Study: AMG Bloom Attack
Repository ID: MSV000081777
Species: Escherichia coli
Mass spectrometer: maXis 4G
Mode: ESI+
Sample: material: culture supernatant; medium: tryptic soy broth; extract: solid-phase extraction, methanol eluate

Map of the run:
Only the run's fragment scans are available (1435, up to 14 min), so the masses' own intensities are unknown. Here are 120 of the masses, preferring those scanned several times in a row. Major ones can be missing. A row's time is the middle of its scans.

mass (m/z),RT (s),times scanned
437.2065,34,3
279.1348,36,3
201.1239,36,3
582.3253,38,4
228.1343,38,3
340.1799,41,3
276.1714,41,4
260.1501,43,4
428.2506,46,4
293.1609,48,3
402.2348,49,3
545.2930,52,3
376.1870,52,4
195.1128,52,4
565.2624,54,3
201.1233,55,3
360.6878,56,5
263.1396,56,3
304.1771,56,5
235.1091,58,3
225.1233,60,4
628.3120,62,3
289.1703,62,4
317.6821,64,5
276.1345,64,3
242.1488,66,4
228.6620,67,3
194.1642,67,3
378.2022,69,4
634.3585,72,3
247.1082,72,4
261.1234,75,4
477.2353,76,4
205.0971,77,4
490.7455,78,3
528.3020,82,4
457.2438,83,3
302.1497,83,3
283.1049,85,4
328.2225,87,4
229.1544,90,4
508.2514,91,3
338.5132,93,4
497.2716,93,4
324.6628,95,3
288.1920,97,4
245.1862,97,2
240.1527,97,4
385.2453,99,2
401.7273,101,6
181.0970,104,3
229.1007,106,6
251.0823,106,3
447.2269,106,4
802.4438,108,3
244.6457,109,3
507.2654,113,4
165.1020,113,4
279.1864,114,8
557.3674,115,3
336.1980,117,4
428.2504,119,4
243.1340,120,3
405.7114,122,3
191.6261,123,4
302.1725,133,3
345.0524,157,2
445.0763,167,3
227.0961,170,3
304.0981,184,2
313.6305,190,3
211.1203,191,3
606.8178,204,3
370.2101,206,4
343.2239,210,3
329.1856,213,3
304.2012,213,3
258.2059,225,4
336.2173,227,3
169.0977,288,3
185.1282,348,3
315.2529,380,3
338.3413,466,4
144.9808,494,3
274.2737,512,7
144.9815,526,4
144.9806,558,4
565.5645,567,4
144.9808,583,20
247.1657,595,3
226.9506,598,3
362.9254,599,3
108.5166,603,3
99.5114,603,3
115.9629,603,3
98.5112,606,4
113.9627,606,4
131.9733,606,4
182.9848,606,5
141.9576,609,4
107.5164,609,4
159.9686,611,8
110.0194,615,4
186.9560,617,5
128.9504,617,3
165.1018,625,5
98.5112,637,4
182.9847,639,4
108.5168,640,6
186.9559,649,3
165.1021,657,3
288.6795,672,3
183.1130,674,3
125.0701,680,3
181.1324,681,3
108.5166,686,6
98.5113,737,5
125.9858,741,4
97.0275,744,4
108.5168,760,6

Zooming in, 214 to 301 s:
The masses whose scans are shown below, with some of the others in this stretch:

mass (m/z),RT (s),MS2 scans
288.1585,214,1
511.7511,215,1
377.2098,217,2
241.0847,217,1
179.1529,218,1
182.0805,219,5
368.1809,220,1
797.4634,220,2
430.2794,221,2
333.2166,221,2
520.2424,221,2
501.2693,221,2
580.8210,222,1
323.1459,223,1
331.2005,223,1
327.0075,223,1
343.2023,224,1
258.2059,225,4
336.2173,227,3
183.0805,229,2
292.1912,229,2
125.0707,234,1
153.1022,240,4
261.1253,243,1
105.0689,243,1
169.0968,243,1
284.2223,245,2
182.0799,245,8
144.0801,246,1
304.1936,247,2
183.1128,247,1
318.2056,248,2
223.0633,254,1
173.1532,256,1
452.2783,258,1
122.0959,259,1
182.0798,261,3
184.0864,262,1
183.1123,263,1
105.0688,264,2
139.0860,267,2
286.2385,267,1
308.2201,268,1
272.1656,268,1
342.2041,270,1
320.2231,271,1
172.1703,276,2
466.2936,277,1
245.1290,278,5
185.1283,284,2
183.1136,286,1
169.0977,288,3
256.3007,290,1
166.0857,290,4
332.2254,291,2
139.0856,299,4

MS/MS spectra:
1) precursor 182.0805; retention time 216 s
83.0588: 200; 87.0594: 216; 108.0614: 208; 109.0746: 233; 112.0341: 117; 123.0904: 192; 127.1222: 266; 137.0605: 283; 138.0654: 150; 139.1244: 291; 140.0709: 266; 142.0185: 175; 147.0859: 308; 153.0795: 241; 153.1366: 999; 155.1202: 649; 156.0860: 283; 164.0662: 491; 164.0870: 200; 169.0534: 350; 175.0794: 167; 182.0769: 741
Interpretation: Best ion formula, uncertain: C9H12NO3+. A better scan would help confirm this.

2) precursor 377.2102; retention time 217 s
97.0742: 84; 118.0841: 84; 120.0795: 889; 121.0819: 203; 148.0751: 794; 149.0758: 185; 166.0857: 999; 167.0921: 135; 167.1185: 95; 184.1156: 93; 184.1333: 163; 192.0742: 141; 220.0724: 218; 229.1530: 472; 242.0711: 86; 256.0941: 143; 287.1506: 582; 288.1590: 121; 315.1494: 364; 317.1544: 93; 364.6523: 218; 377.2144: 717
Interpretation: Fragments with one fitting formula: 167.1185 C9H15N2O+, 118.0841 C5H12NO2+.

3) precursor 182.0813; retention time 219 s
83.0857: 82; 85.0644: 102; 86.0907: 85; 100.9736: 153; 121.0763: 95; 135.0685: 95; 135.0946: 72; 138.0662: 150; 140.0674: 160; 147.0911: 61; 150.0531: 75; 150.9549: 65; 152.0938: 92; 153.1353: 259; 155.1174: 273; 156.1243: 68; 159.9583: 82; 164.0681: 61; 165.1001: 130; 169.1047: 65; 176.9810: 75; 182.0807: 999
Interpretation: Best ion formula, uncertain: C9H12NO3+.

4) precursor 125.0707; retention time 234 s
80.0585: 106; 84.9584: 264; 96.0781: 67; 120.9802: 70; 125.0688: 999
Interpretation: The ion is C6H9N2O+. A better scan would help confirm this.

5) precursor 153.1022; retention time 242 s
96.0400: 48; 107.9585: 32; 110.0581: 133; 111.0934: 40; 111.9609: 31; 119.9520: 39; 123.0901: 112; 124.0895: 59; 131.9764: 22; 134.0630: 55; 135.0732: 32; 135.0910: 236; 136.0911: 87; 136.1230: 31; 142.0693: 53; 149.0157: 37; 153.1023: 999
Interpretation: C8H13N2O+; most likely C8H12N2O as [M+H]+. No structure assigned.

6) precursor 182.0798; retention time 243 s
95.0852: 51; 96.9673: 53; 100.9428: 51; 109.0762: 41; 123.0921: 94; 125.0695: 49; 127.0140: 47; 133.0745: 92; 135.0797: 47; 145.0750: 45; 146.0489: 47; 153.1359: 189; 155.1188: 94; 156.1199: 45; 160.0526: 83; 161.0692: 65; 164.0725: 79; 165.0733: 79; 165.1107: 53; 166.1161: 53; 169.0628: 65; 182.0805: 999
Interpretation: The ion is C9H12NO3+. A better scan would help confirm this.

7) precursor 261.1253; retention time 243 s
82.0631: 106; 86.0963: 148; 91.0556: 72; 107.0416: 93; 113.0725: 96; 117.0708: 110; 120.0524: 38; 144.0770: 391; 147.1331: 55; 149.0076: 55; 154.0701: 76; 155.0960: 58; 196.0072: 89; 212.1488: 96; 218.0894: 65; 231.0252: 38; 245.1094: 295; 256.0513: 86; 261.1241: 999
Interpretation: Best ion formula, uncertain: C14H17N2O3+. A better scan would help confirm this.

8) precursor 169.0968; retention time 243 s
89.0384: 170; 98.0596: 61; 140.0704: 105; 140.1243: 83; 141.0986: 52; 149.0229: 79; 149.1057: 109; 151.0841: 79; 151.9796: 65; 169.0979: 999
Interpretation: C8H13N2O2+; most likely C8H12N2O2 as [M+H]+. No structure assigned. (p = 0.73).
Annotated peaks: 89.0384 C7H5+; 98.0596 C5H8NO+ loss of C3H5NO; 140.0704 C7H10NO2+ loss of CH3N; 151.0841 C8H11N2O+ loss of H2O; 169.0979 precursor
Chance of each structure for C8H12N2O2 [M+H]+: 11% 2-ethyl-4,5,6,7-tetrahydro-[1,2]oxazolo[4,5-c]pyridin-3-one, CCn1oc2c(c1=O)CNCC2; 4% 4-(dimethylaminomethylidene)piperidine-2,3-dione, CN(C)C=C1CCNC(=O)C1=O; 3% 3-[2-[[(Z)-3-oxoprop-1-enyl]amino]ethylamino]prop-2-enal, O=CC=CNCCNC=CC=O; 82% other

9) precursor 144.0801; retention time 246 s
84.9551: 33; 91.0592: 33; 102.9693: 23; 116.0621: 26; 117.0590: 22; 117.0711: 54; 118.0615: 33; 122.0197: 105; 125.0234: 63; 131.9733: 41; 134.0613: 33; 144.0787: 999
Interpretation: The ion is C10H10N+. A better scan would help confirm this.

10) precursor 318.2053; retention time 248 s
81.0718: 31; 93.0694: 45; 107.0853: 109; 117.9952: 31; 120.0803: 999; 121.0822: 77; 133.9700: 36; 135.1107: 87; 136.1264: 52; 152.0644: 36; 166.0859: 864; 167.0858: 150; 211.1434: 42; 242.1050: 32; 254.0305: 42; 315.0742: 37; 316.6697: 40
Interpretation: The ion is C19H28NO3+. (p = 0.98). Class: Carboxylic acids and derivatives. A better scan would help confirm this.
Annotated peaks: 93.0694 C7H9+; 107.0853 C8H11+; 120.0803 C8H10N+; 166.0859 C9H12NO2+; 167.0858 C13H11+

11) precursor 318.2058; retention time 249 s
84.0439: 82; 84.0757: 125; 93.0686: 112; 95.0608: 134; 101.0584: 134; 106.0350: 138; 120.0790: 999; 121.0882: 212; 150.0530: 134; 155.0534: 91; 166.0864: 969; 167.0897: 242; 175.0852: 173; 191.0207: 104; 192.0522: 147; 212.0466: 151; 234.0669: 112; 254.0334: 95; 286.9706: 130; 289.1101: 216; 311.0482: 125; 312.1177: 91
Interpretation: The ion is C19H28NO3+. (p = 0.97). Class: Carboxylic acids and derivatives.
Annotated peaks: 84.0439 C4H6NO+; 93.0686 C7H9+; 101.0584 C5H9O2+; 120.0790 C8H10N+; 150.0530 C8H8NO2+; 166.0864 C9H12NO2+

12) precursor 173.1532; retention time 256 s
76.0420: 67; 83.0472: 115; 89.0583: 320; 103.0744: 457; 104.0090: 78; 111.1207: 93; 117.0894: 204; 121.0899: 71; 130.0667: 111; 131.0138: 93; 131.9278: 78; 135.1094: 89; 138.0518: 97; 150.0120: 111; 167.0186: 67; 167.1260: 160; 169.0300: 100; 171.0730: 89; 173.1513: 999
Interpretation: C10H21O2+; most likely C10H20O2 as [M+H]+. No structure assigned.

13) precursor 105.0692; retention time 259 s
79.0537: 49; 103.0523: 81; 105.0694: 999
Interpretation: The ion is C8H9+.

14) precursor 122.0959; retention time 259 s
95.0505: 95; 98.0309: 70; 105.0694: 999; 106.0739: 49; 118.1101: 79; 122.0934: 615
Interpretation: Mass differences fit NH3 to 105.0694. Fragments with one fitting formula: 105.0694 C8H9+. Formula candidates: C8H12N+, score 0.69.

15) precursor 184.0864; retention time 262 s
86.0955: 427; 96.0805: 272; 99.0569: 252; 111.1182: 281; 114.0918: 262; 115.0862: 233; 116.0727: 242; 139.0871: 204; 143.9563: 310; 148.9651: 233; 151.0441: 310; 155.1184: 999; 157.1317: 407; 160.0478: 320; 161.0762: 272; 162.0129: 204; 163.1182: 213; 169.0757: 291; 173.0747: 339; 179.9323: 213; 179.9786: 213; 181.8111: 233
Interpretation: Fragments with one fitting formula: 139.0871 C7H11N2O+, 114.0918 C6H12NO+.

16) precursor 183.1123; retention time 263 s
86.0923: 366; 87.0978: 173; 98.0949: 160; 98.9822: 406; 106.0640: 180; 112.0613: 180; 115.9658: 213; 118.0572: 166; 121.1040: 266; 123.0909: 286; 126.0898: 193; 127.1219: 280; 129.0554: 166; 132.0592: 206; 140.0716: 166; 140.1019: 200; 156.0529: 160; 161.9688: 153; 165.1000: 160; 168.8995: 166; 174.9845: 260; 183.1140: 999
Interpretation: Mass differences fit H2O to 165.1000, C2H4O2 to 123.0909. Fragments with one fitting formula: 127.1219 C7H15N2+, 98.0949 C6H12N+.

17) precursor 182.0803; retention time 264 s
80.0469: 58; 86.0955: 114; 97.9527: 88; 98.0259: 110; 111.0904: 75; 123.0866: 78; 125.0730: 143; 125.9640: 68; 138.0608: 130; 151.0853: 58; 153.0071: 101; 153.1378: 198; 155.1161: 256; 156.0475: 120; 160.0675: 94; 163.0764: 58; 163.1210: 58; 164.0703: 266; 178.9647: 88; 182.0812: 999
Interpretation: Best ion formula, uncertain: C9H12NO3+. A better scan would help confirm this.

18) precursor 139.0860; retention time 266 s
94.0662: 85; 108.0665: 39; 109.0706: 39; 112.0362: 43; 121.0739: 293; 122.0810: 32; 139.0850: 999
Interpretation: The ion is C7H11N2O+. A better scan would help confirm this. (p = 0.97).
Annotated peaks: 94.0662 C6H8N+ loss of CH3NO; 121.0739 C7H9N2+ loss of H2O; 139.0850 precursor

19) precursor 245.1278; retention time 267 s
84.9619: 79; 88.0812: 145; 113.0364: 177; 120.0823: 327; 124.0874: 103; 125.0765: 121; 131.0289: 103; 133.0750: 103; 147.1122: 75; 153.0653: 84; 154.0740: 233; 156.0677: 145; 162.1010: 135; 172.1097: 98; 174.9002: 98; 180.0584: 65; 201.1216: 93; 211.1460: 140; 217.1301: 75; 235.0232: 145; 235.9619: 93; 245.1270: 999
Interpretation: Best ion formula, uncertain: C14H17N2O2+. A better scan would help confirm this.

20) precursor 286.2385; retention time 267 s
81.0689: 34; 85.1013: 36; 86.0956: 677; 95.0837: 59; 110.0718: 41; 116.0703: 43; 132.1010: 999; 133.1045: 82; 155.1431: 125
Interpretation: [M+H]+ of C16H31NO3; a weak lead is 2-(decanoylamino)hexanoic acid, CCCCCCCCCC(=O)NC(CCCC)C(=O)O or something close to it. (p = 0.51).
Annotated peaks: 86.0956 C5H12N+; 95.0837 C7H11+; 116.0703 C5H10NO2+; 132.1010 C6H14NO2+; 155.1431 C10H19O+

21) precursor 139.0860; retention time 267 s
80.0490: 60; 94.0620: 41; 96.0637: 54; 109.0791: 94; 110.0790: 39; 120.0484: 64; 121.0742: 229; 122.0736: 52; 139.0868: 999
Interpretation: The ion is C7H11N2O+. A better scan would help confirm this.

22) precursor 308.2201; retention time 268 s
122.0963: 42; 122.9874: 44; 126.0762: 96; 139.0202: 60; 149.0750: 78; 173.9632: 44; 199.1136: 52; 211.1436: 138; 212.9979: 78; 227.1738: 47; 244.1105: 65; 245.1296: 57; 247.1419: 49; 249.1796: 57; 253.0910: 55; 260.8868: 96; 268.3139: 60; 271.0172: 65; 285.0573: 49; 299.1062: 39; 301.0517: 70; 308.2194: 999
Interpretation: Comes out with scan 20, and together they fit one molecule, C16H31NO3, as [M+H]+ there and [M+Na]+ here. So this ion is probably C16H31NNaO3+.

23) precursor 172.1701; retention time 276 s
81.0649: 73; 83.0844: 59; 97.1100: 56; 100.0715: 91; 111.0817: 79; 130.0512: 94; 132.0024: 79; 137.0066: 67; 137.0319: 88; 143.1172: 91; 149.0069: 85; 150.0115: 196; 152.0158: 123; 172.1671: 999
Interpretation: Best ion formula, uncertain: C10H22NO+. A better scan would help confirm this.

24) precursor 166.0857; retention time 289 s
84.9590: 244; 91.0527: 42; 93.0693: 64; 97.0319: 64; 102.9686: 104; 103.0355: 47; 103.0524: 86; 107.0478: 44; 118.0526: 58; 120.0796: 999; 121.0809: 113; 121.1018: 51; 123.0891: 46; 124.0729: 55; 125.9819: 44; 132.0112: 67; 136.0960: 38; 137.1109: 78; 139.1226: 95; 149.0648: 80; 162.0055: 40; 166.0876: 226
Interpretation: The ion is C9H12NO2+. (p = 1.00).
Annotated peaks: 91.0527 C7H7+ loss of C2H5NO2; 93.0693 C7H9+ loss of C2H3NO2; 103.0524 C8H7+ loss of CH5NO2; 107.0478 C7H7O+ loss of C2H5NO; 120.0796 C8H10N+ loss of CH2O2
Chance of each structure: 25% Cinnamic acid, O=C(O)C=Cc1ccccc1 as [M+NH4]+; 7% Phenylalanine, NC(Cc1ccccc1)C(=O)O as [M+H]+; 68% other

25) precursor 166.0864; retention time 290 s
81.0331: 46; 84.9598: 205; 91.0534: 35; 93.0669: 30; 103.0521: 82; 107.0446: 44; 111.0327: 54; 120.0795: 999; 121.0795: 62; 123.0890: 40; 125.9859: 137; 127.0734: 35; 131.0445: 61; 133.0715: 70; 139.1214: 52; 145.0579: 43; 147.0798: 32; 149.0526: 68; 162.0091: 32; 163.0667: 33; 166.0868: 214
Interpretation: C9H12NO2+; most likely C9H11NO2 as [M+H]+. No structure assigned. (p = 0.96).
Annotated peaks: 81.0331 C5H5O+ loss of C4H7NO; 103.0521 C8H7+ loss of CH5NO2; 120.0795 C8H10N+ loss of CH2O2; 166.0868 precursor
Chance of each structure: 22% Phenylalanine, NC(Cc1ccccc1)C(=O)O as [M+H]+; 12% Cinnamic acid, O=C(O)C=Cc1ccccc1 as [M+NH4]+; 66% other

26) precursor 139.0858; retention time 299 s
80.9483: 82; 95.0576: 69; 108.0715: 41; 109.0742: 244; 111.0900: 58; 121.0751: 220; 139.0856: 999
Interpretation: C7H11N2O+; most likely C7H10N2O as [M+H]+. No structure assigned. (p = 0.94).
Annotated peaks: 109.0742 C6H9N2+ loss of CH2O; 111.0900 C6H11N2+ loss of CO; 121.0751 C7H9N2+ loss of H2O; 139.0856 precursor

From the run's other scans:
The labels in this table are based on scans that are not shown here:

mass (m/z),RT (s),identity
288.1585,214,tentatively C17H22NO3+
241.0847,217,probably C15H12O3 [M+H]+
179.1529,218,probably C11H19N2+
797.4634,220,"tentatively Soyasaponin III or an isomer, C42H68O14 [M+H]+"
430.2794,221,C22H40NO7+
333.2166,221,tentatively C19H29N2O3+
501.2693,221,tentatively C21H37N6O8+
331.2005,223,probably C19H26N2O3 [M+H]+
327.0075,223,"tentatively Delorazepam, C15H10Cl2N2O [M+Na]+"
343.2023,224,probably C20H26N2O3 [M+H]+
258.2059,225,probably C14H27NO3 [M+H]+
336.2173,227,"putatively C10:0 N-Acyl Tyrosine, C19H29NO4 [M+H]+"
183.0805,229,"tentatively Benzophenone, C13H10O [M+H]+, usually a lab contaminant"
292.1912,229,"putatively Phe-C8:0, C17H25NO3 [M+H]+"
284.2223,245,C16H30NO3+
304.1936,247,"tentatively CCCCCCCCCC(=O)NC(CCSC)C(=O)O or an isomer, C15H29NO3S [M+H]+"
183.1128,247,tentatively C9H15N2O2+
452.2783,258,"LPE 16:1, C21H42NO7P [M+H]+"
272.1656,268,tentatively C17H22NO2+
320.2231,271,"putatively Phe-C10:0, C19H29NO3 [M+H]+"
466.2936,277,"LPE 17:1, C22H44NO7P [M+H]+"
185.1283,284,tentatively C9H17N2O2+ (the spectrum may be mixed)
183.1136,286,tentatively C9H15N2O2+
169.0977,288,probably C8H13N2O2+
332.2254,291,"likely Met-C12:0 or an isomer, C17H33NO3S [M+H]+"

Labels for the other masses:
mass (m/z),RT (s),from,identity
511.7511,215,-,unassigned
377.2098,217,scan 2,unassigned
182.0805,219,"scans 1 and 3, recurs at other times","tentatively C9H12NO3+ (perhaps background, or a peak's tail)"
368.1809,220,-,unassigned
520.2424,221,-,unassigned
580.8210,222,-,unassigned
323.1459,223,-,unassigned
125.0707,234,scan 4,probably C6H9N2O+
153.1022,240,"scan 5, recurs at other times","probably C8H12N2O [M+H]+ (perhaps background, or a peak's tail)"
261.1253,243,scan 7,tentatively C14H17N2O3+
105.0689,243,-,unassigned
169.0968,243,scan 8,probably C8H12N2O2 [M+H]+
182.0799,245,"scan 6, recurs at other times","probably C9H12NO3+ (perhaps background, or a peak's tail)"
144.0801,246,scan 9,probably C10H10N+
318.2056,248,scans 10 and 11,probably C19H28NO3+
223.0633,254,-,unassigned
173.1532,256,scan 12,probably C10H20O2 [M+H]+
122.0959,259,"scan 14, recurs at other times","unassigned (perhaps background, or a peak's tail)"
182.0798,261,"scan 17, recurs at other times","tentatively C9H12NO3+ (perhaps background, or a peak's tail)"
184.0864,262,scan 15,unassigned
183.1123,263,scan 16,unassigned
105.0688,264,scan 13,probably C8H9+
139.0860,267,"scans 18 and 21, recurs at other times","probably C7H11N2O+ (perhaps background, or a peak's tail)"
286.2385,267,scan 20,"tentatively 2-(decanoylamino)hexanoic acid or an isomer, C16H31NO3 [M+H]+"
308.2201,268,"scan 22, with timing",probably [M+Na]+ of the molecule that gives 286.2385 (tentatively 2-(decanoylamino)hexanoic acid or an isomer)
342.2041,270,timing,probably [M+Na]+ of the molecule that gives 320.2231 (putatively Phe-C10:0)
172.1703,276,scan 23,tentatively C10H22NO+
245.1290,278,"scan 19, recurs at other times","tentatively C14H17N2O2+ (perhaps background, or a peak's tail)"
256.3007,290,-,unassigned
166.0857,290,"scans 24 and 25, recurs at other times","probably C9H11NO2 [M+H]+ (perhaps background, or a peak's tail)"
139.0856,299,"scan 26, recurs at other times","probably C7H10N2O [M+H]+ (perhaps background, or a peak's tail)"

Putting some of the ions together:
- At 267 s, 2 masses probably come from one molecule, tentatively 2-(decanoylamino)hexanoic acid or an isomer (C16H31NO3): 286.2385 [M+H]+ and 308.2201 [M+Na]+.
- At 271 s, 2 masses probably come from one molecule, putatively Phe-C10:0 (C19H29NO3): 320.2231 [M+H]+ and 342.2041 [M+Na]+.